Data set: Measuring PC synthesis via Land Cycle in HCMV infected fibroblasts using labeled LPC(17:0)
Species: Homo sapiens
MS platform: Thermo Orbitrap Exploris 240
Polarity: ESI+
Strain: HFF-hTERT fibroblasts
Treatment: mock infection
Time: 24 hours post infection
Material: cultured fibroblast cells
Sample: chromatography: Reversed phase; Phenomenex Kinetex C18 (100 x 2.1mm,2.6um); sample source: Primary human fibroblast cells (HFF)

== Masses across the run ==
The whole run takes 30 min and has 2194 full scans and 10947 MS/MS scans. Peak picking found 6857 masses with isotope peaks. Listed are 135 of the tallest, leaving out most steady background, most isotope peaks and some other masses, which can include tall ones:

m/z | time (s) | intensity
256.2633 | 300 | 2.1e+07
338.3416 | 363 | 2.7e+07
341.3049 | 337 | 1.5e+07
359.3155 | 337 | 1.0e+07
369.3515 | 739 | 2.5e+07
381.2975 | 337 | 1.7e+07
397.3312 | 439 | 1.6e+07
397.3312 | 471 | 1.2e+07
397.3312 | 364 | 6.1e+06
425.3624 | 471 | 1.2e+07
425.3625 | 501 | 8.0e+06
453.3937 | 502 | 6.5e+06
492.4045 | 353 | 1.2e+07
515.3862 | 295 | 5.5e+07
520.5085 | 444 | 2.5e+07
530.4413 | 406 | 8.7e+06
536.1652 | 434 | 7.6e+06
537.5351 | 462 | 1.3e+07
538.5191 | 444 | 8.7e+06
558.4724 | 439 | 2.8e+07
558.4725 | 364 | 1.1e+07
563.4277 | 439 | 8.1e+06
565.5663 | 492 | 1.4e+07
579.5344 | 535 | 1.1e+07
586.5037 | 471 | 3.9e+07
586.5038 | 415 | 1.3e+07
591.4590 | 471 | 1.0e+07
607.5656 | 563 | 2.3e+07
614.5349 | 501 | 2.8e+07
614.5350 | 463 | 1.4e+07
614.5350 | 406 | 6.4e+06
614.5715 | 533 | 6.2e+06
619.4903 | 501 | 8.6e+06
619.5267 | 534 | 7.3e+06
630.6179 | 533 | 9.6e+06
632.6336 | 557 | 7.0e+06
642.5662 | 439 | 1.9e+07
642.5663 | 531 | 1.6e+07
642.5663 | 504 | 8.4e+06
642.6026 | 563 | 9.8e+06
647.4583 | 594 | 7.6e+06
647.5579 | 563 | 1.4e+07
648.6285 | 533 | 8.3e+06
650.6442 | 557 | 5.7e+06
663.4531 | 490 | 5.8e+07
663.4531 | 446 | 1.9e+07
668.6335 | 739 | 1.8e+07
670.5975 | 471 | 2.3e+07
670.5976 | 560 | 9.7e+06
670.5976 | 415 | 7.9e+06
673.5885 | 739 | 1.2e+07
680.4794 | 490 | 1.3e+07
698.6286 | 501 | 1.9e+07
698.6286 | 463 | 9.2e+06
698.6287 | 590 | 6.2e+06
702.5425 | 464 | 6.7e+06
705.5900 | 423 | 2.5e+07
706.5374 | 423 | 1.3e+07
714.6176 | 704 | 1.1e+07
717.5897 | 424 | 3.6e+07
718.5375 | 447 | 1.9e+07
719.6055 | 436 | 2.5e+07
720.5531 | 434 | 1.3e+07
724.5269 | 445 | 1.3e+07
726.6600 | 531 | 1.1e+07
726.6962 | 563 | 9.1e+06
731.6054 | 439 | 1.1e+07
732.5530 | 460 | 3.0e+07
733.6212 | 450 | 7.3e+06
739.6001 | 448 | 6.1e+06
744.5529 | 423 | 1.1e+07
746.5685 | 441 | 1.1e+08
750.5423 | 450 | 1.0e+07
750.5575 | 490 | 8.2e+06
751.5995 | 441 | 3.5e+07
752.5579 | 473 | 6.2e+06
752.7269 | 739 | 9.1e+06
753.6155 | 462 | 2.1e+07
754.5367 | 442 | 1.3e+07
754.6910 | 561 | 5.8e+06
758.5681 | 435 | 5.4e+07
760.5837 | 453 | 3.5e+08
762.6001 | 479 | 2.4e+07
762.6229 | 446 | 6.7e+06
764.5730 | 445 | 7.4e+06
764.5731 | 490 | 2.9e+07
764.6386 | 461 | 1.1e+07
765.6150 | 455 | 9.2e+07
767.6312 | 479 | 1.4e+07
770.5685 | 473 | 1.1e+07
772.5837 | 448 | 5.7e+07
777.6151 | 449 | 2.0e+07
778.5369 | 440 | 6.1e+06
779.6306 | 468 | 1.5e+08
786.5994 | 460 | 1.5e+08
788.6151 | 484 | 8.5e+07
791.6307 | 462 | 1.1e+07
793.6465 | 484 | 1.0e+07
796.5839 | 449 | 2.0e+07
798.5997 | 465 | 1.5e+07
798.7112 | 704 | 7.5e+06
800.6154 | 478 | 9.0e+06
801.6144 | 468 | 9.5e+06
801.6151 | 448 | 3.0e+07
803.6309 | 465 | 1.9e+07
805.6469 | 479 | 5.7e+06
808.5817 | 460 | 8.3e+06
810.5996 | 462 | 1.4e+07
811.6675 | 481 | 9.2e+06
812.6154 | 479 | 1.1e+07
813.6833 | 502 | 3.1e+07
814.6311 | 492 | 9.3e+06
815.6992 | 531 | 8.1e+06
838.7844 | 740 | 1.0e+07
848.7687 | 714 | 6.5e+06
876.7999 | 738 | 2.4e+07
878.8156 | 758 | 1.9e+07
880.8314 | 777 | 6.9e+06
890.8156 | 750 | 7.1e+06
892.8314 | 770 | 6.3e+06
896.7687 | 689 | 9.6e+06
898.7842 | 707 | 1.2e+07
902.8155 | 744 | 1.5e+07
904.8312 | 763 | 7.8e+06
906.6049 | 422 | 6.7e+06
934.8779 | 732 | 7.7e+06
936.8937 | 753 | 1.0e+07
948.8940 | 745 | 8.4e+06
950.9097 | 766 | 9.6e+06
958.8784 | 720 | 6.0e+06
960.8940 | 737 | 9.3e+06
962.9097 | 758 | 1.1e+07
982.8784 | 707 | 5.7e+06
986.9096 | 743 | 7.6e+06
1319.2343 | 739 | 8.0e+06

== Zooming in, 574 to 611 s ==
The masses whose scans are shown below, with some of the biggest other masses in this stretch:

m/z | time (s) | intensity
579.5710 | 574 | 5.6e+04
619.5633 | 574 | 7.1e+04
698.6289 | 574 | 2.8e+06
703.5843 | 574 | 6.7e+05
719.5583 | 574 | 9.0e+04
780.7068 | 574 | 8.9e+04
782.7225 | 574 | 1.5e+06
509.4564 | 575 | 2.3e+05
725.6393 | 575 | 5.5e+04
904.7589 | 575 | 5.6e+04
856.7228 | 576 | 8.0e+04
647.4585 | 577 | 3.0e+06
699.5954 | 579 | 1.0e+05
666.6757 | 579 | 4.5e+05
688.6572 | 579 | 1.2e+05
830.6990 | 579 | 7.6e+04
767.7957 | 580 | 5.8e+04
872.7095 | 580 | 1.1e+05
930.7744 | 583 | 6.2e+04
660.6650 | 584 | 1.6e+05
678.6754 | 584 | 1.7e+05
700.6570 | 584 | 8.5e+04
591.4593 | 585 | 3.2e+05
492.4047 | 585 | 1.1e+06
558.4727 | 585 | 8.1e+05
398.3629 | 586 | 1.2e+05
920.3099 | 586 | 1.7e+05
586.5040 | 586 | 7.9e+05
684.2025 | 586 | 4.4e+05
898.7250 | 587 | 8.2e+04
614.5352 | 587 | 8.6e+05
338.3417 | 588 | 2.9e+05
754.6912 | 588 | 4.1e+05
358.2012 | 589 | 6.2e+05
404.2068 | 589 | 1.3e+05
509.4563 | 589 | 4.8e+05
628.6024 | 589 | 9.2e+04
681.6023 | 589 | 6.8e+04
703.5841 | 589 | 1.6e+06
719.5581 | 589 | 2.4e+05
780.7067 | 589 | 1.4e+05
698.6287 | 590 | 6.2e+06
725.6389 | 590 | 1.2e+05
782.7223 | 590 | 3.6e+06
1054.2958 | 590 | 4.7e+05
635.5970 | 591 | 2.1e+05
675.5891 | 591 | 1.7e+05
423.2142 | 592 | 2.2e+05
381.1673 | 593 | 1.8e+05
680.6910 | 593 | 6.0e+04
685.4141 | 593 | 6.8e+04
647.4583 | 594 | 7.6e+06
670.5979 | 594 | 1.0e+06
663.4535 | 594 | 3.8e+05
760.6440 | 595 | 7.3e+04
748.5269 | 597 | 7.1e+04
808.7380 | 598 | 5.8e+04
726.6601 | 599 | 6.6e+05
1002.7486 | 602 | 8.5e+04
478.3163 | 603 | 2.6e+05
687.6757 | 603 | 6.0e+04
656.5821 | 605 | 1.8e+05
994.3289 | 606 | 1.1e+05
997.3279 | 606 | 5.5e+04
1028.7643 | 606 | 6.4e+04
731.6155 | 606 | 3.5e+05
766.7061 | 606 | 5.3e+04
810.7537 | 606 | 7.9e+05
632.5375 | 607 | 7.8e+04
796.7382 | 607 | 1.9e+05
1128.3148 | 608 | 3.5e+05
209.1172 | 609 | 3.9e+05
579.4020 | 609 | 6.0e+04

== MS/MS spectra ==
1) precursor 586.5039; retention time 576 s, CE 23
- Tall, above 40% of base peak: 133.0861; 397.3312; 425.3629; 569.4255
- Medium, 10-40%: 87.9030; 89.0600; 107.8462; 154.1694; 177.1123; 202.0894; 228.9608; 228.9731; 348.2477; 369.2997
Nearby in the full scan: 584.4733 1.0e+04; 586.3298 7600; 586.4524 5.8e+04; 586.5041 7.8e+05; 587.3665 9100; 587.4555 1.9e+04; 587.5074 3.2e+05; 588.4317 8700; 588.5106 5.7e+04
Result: Ion formula probably C34H68NO6+.
Fragment ions: 425.3629: C26H49O4+ (C8H19NO2 lost) | 397.3312: C24H45O4+ (C10H23NO2 lost) | 369.2997: C22H41O4+

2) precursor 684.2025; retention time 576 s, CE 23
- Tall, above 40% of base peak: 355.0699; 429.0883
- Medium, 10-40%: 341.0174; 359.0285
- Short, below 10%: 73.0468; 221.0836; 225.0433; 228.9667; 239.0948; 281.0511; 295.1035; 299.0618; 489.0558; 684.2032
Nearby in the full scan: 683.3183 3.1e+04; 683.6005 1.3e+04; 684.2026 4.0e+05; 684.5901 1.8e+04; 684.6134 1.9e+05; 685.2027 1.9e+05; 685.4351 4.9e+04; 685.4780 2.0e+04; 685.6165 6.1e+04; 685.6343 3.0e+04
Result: Reads as siloxane background ion.

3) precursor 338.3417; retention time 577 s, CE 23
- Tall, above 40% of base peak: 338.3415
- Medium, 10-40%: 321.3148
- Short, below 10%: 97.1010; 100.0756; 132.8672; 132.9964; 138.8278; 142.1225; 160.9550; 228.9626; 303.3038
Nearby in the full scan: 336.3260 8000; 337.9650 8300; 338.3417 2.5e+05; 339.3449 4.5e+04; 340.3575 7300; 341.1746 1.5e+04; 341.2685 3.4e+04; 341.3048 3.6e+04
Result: Tentatively the lipid FA 22:1 amide (C22H43NO, [M+H]+).
Fragment ions: 338.3415: C22H44NO+ precursor | 321.3148: C22H41O+ (NH3 lost) | 303.3038: C22H39+ (H2O + NH3 lost) | 142.1225: C8H16NO+ (C14H28 lost) | 100.0756: C5H10NO+ | 97.1010: C7H13+

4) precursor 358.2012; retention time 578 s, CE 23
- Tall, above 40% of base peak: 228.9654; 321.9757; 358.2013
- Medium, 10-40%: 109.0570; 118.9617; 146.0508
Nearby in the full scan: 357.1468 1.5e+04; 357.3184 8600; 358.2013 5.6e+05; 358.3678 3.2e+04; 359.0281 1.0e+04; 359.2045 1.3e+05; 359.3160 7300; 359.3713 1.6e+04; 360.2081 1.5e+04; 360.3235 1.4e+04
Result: Ion formula probably C21H28NO4+. This scan alone may not settle the call.

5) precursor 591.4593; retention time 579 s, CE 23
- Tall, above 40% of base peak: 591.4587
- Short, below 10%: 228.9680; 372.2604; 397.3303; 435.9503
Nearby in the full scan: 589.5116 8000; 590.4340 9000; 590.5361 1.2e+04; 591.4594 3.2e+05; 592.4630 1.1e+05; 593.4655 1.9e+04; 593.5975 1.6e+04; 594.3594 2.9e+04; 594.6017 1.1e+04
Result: Ion formula probably C34H64NaO6+.

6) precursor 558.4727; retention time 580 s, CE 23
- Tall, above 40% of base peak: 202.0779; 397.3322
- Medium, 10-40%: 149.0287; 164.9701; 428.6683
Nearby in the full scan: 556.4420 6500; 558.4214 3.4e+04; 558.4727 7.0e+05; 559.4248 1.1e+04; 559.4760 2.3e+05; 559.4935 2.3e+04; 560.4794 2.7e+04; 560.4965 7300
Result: Ion formula probably C32H64NO6+.

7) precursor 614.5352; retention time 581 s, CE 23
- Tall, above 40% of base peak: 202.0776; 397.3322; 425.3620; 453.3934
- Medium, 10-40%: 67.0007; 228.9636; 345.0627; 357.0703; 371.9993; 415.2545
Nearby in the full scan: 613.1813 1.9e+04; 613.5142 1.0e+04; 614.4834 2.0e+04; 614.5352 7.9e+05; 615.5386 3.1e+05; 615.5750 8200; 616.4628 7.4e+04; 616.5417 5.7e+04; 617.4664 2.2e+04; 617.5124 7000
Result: Ion formula C36H72NO6+; adduct and structure open.

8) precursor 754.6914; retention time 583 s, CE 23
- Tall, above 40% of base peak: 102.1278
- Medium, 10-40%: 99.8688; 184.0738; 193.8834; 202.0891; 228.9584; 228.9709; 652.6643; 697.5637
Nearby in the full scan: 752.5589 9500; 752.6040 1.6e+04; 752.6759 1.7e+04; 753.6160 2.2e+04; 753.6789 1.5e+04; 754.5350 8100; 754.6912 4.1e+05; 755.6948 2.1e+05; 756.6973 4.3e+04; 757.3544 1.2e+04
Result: Ion formula probably C46H92NO6+. This scan alone may not settle the call.

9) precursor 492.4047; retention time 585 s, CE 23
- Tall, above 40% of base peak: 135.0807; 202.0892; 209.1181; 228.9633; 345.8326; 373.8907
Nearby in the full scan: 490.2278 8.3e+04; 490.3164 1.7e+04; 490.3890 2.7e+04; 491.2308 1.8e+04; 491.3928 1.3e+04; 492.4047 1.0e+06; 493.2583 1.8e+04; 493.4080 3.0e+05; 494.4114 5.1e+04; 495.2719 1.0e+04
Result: Ion formula probably C30H54NO4+. This scan alone may not settle the call. Some main peaks are unassigned, so the spectrum may be mixed.

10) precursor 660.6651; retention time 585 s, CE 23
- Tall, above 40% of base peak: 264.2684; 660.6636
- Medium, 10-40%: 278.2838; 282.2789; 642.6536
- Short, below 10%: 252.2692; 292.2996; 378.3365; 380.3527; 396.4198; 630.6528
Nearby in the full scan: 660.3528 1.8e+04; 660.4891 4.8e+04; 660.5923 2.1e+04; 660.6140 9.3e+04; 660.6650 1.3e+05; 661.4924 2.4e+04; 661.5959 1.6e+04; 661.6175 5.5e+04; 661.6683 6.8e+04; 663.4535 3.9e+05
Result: Tentatively the lipid Cer 44:1;O2 (C44H87NO3, [M+H-H2O]+). The spectrum may be mixed.
Fragment ions: 660.6636: C44H86NO2+ precursor | 642.6536: C44H84NO+ (H2O lost) | 630.6528: C43H84NO+ (CH2O lost) | 396.4198: C26H54NO+ | 380.3527: C24H46NO2+ | 378.3365: C24H44NO2+ | 292.2996: C20H38N+ | 282.2789: C18H36NO+ | 278.2838: C19H36N+ | 264.2684: C18H34N+ | 252.2692: C17H34N+

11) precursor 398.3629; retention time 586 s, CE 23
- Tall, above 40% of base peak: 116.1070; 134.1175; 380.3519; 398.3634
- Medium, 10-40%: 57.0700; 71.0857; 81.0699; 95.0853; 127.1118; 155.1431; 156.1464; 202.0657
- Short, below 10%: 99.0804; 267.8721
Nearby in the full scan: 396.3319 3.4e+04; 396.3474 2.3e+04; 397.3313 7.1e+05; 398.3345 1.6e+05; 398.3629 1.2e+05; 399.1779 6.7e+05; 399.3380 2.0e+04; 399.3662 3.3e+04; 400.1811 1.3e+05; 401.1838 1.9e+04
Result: Tentatively the lipid FA 18:1 amide of diisopropanolamine (C24H47NO3, [M+H]+). The spectrum may be mixed.
Fragment ions: 398.3634: C24H48NO3+ precursor | 380.3519: C24H46NO2+ (H2O lost) | 155.1431: C10H19O+ | 134.1175: C6H16NO2+ | 127.1118: C8H15O+ | 116.1070: C6H14NO+ | 99.0804: C6H11O+ | 95.0853: C7H11+ | 81.0699: C6H9+ | 71.0857: C5H11+ | 57.0700: C4H9+

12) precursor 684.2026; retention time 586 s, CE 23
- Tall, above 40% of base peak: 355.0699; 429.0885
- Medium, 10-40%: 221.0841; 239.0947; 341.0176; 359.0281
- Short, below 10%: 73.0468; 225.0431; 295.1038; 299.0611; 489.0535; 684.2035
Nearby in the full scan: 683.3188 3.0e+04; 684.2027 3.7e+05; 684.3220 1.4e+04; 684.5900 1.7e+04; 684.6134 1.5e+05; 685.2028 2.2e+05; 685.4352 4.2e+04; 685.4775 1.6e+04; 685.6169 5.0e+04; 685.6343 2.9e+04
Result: Reads as siloxane background ion.

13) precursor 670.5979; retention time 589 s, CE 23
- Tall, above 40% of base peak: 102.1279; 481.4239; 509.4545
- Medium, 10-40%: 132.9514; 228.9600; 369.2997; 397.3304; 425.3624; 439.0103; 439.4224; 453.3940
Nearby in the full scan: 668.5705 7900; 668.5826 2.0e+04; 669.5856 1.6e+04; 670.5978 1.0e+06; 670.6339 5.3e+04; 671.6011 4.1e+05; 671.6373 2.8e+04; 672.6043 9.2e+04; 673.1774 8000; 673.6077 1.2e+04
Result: Ion formula C40H80NO6+; adduct and structure open. Likely class: Glycerolipids.
Fragment ions: 481.4239: C30H57O4+ (C10H23NO2 lost) | 453.3940: C28H53O4+ | 425.3624: C26H49O4+ | 397.3304: C24H45O4+ | 369.2997: C22H41O4+

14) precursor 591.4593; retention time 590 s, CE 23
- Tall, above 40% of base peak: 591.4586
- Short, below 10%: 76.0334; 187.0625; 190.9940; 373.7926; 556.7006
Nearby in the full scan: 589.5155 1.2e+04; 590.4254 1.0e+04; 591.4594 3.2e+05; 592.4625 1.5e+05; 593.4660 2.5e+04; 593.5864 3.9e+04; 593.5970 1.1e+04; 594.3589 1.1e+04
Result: Ion formula probably C34H64NaO6+. This scan alone may not settle the call.

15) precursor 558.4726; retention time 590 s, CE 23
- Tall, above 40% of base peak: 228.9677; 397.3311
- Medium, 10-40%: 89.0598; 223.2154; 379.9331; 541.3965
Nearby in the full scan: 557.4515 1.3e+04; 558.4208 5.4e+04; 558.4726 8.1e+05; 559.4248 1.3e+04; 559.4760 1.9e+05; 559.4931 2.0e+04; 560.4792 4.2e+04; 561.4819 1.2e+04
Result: Ion formula probably C32H64NO6+. This scan alone may not settle the call. Some main peaks are unassigned, so the spectrum may be mixed.

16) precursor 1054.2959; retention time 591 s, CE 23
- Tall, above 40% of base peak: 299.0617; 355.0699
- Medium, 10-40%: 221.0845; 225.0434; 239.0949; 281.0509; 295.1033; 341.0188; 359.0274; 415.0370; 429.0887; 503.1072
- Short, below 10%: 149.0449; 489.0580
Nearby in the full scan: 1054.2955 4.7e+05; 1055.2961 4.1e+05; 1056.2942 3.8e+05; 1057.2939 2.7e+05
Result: Unassigned.

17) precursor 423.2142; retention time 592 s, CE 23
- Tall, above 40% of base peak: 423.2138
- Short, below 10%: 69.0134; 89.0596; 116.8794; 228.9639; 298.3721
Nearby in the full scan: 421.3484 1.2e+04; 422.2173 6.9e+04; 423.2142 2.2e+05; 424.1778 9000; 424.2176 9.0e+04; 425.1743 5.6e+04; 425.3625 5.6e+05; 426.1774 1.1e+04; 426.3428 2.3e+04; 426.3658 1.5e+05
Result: Ion formula probably C24H32NaO5+. Another ion of the same compound would help confirm this.

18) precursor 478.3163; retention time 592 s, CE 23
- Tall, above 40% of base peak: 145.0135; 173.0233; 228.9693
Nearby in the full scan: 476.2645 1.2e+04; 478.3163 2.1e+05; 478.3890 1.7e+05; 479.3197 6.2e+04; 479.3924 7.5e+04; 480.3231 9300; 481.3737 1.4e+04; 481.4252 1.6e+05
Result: Ion formula probably C27H44NO6+. This scan alone may not settle the call.

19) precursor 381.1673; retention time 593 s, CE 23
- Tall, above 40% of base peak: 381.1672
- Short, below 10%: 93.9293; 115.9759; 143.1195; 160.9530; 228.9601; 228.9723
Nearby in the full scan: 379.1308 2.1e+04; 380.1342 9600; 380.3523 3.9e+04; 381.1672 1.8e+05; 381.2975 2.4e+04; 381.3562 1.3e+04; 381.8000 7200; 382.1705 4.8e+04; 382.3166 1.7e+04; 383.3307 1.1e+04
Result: Ion formula probably C21H26NaO5+. Another ion of the same compound would help confirm this.

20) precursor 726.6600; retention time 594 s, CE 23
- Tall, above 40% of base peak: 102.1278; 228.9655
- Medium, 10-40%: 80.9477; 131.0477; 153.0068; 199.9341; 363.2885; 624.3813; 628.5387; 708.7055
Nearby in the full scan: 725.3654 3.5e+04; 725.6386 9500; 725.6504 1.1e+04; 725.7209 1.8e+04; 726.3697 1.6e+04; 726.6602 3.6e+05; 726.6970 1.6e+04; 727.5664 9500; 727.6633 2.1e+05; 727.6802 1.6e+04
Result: Ion formula probably C44H88NO6+.

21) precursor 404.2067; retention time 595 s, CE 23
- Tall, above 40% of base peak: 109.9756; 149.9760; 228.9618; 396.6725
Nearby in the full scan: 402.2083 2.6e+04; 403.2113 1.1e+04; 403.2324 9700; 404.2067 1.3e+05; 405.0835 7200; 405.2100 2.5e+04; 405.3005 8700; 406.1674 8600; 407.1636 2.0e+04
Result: Ion formula probably C22H30NO6+. This scan alone may not settle the call. Some main peaks are unassigned, so the spectrum may be mixed.

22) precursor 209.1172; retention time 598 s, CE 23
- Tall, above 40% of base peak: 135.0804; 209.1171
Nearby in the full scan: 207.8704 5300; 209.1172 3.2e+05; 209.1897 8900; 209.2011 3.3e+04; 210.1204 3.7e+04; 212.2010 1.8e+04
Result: Likely formula C12H16O3 ([M+H]+, ion C12H17O3+).
Fragment ions: 209.1171: C12H17O3+ precursor | 135.0804: C9H11O+ (C3H6O2 lost)

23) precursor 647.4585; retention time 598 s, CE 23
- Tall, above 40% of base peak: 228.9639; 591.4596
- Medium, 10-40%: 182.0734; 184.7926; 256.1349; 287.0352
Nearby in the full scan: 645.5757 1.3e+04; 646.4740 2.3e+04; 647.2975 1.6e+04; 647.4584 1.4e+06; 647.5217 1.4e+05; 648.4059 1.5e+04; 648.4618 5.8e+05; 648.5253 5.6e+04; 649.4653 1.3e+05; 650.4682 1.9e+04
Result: Ion formula probably C42H64O3P+. This scan alone may not settle the call. Some main peaks are unassigned, so the spectrum may be mixed.

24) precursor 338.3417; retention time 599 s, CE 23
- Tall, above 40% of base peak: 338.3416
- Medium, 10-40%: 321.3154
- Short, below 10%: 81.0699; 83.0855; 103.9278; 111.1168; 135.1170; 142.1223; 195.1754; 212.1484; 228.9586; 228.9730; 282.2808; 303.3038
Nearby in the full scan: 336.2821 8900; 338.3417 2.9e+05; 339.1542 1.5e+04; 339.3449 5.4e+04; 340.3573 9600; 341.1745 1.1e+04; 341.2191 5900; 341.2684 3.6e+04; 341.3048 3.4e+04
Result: Tentatively the lipid FA 22:1 amide (C22H43NO, [M+H]+).
Fragment ions: 338.3416: C22H44NO+ precursor | 321.3154: C22H41O+ (NH3 lost) | 303.3038: C22H39+ (H2O + NH3 lost) | 142.1223: C8H16NO+ (C14H28 lost) | 135.1170: C10H15+ | 111.1168: C8H15+ | 83.0855: C6H11+ | 81.0699: C6H9+

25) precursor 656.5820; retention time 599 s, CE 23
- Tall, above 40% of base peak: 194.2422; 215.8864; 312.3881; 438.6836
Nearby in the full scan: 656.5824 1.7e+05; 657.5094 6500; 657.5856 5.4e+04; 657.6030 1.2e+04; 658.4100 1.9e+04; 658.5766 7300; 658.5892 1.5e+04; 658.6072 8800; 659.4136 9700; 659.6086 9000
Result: Ion formula C39H78NO6+; adduct and structure open. This scan alone may not settle the call. Some main peaks are unassigned, so the spectrum may be mixed.

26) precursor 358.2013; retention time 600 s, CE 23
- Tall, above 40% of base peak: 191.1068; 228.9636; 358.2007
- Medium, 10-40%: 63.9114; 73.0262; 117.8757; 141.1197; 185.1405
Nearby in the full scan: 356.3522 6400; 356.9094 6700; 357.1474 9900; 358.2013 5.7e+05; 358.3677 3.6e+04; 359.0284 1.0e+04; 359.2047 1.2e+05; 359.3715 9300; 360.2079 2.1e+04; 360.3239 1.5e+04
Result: Ion formula probably C21H28NO4+.

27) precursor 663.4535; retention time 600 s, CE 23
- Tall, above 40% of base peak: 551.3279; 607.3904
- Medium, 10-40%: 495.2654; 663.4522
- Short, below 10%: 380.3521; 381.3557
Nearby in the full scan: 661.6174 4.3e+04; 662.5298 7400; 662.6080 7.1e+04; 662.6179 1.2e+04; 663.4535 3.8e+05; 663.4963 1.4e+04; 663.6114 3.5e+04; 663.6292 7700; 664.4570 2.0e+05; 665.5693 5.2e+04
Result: Likely Tris(2,4-di-tert-butylphenyl)phosphate, CC(C)(C)c1ccc(OP(=O)(Oc2ccc(C(C)(C)C)cc2C(C)(C)C)Oc2ccc(C(C)(C)C)cc2C(C)(C)C)c(C(C)(C)C)c1 (C42H63O4P, [M+H]+).
Fragment ions: 663.4522: C42H64O4P+ precursor | 607.3904: C38H56O4P+ (C4H8 lost) | 551.3279: C34H48O4P+ (C8H16 lost) | 495.2654: C30H40O4P+ (C12H24 lost)
Ranked candidates for C42H63O4P [M+H]+: Tris(2,4-di-tert-butylphenyl)phosphate, CC(C)(C)c1ccc(OP(=O)(Oc2ccc(C(C)(C)C)cc2C(C)(C)C)Oc2ccc(C(C)(C)C)cc2C(C)(C)C)c(C(C)(C)C)c1: 78% | not listed: 22%

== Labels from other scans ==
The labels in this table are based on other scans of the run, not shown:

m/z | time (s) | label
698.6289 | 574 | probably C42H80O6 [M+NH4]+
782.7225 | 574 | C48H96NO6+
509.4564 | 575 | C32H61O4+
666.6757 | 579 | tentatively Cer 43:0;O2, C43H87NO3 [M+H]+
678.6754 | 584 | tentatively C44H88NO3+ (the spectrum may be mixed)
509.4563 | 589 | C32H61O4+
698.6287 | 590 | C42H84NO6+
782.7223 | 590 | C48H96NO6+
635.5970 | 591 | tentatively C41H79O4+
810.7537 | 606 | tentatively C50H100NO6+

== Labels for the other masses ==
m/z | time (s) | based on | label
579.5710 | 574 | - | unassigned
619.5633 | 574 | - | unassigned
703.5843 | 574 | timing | probably [M+Na]+ of the molecule that gives 698.6289 (C42H80O6)
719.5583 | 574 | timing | probably [M+K]+ of the molecule that gives 698.6289 (C42H80O6)
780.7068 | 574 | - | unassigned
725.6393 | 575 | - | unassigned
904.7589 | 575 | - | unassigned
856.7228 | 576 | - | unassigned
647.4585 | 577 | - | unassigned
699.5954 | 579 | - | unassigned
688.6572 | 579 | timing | probably [M+Na]+ of the molecule that gives 666.6757 (tentatively Cer 43:0;O2)
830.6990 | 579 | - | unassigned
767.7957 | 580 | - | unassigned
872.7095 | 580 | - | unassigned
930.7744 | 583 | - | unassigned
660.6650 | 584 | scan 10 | tentatively Cer 44:1;O2, C44H87NO3 [M+H-H2O]+ (the spectrum may be mixed)
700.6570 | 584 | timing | probably [M+Na]+ of the molecule that gives 660.6650 (tentatively Cer 44:1;O2)
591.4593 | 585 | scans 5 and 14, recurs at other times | tentatively C34H64NaO6+ (perhaps background, or a peak's tail)
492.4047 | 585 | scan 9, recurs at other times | tentatively C30H54NO4+ (the spectrum may be mixed) (perhaps background, or a peak's tail)
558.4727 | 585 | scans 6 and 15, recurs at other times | tentatively C32H64NO6+ (perhaps background, or a peak's tail)
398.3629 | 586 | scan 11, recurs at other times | tentatively FA 18:1 amide of diisopropanolamine, C24H47NO3 [M+H]+ (the spectrum may be mixed), usually a lab contaminant (perhaps background, or a peak's tail)
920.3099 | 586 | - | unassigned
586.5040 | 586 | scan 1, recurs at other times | tentatively C34H68NO6+ (perhaps background, or a peak's tail)
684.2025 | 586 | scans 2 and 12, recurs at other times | probably a siloxane background ion (perhaps background, or a peak's tail)
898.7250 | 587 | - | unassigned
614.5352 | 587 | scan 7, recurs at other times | probably C36H72NO6+ (perhaps background, or a peak's tail)
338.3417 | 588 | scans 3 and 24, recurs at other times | tentatively FA 22:1 amide, C22H43NO [M+H]+, usually a lab contaminant (perhaps background, or a peak's tail)
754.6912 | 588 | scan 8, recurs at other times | tentatively C46H92NO6+ (perhaps background, or a peak's tail)
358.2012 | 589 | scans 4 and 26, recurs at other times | tentatively C21H28NO4+ (perhaps background, or a peak's tail)
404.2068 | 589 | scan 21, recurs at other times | tentatively C22H30NO6+ (the spectrum may be mixed) (perhaps background, or a peak's tail)
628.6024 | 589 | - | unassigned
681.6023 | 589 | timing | probably [M+H]+ of the molecule that gives 698.6287 (C42H80O6)
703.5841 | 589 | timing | probably [M+Na]+ of the molecule that gives 698.6287 (C42H80O6)
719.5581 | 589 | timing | probably [M+K]+ of the molecule that gives 698.6287 (C42H80O6)
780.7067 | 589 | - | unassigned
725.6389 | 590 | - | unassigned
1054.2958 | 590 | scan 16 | unassigned
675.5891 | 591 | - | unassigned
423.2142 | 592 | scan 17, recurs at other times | tentatively C24H32NaO5+ (perhaps background, or a peak's tail)
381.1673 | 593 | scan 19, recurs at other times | tentatively C21H26NaO5+ (perhaps background, or a peak's tail)
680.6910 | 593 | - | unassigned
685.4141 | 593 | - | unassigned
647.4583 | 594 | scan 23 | tentatively C42H64O3P+ (the spectrum may be mixed)
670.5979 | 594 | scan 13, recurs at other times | C40H80NO6+ (perhaps background, or a peak's tail)
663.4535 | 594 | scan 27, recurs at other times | likely Tris(2,4-di-tert-butylphenyl)phosphate, C42H63O4P [M+H]+, usually a lab contaminant (perhaps background, or a peak's tail)
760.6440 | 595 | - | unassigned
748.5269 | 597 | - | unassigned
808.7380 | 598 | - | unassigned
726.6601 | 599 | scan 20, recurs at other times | tentatively C44H88NO6+ (perhaps background, or a peak's tail)
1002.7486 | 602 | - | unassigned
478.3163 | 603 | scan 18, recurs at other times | tentatively C27H44NO6+ (perhaps background, or a peak's tail)
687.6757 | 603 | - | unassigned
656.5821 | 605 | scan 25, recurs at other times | probably C39H78NO6+ (the spectrum may be mixed) (perhaps background, or a peak's tail)
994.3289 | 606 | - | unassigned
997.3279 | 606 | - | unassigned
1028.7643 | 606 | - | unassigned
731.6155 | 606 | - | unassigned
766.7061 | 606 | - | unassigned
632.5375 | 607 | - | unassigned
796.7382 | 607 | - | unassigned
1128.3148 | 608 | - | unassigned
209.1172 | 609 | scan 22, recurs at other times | probably C12H16O3 [M+H]+ (perhaps background, or a peak's tail)
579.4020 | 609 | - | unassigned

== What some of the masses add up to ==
- At 574 s, 3 masses probably come from one molecule, C42H80O6: 698.6289 [M+NH4]+, 703.5843 [M+Na]+ and 719.5583 [M+K]+.
- At 579 s, 2 masses probably come from one molecule, tentatively Cer 43:0;O2 (C43H87NO3): 666.6757 [M+H]+ and 688.6572 [M+Na]+.
- At 584 s, 2 masses probably come from one molecule, tentatively Cer 44:1;O2 (C44H87NO3): 660.6650 [M+H-H2O]+ and 700.6570 [M+Na]+.
- At 590 s, 4 masses probably come from one molecule, C42H80O6: 698.6287 [M+NH4]+, 681.6023 [M+H]+, 703.5841 [M+Na]+ and 719.5581 [M+K]+.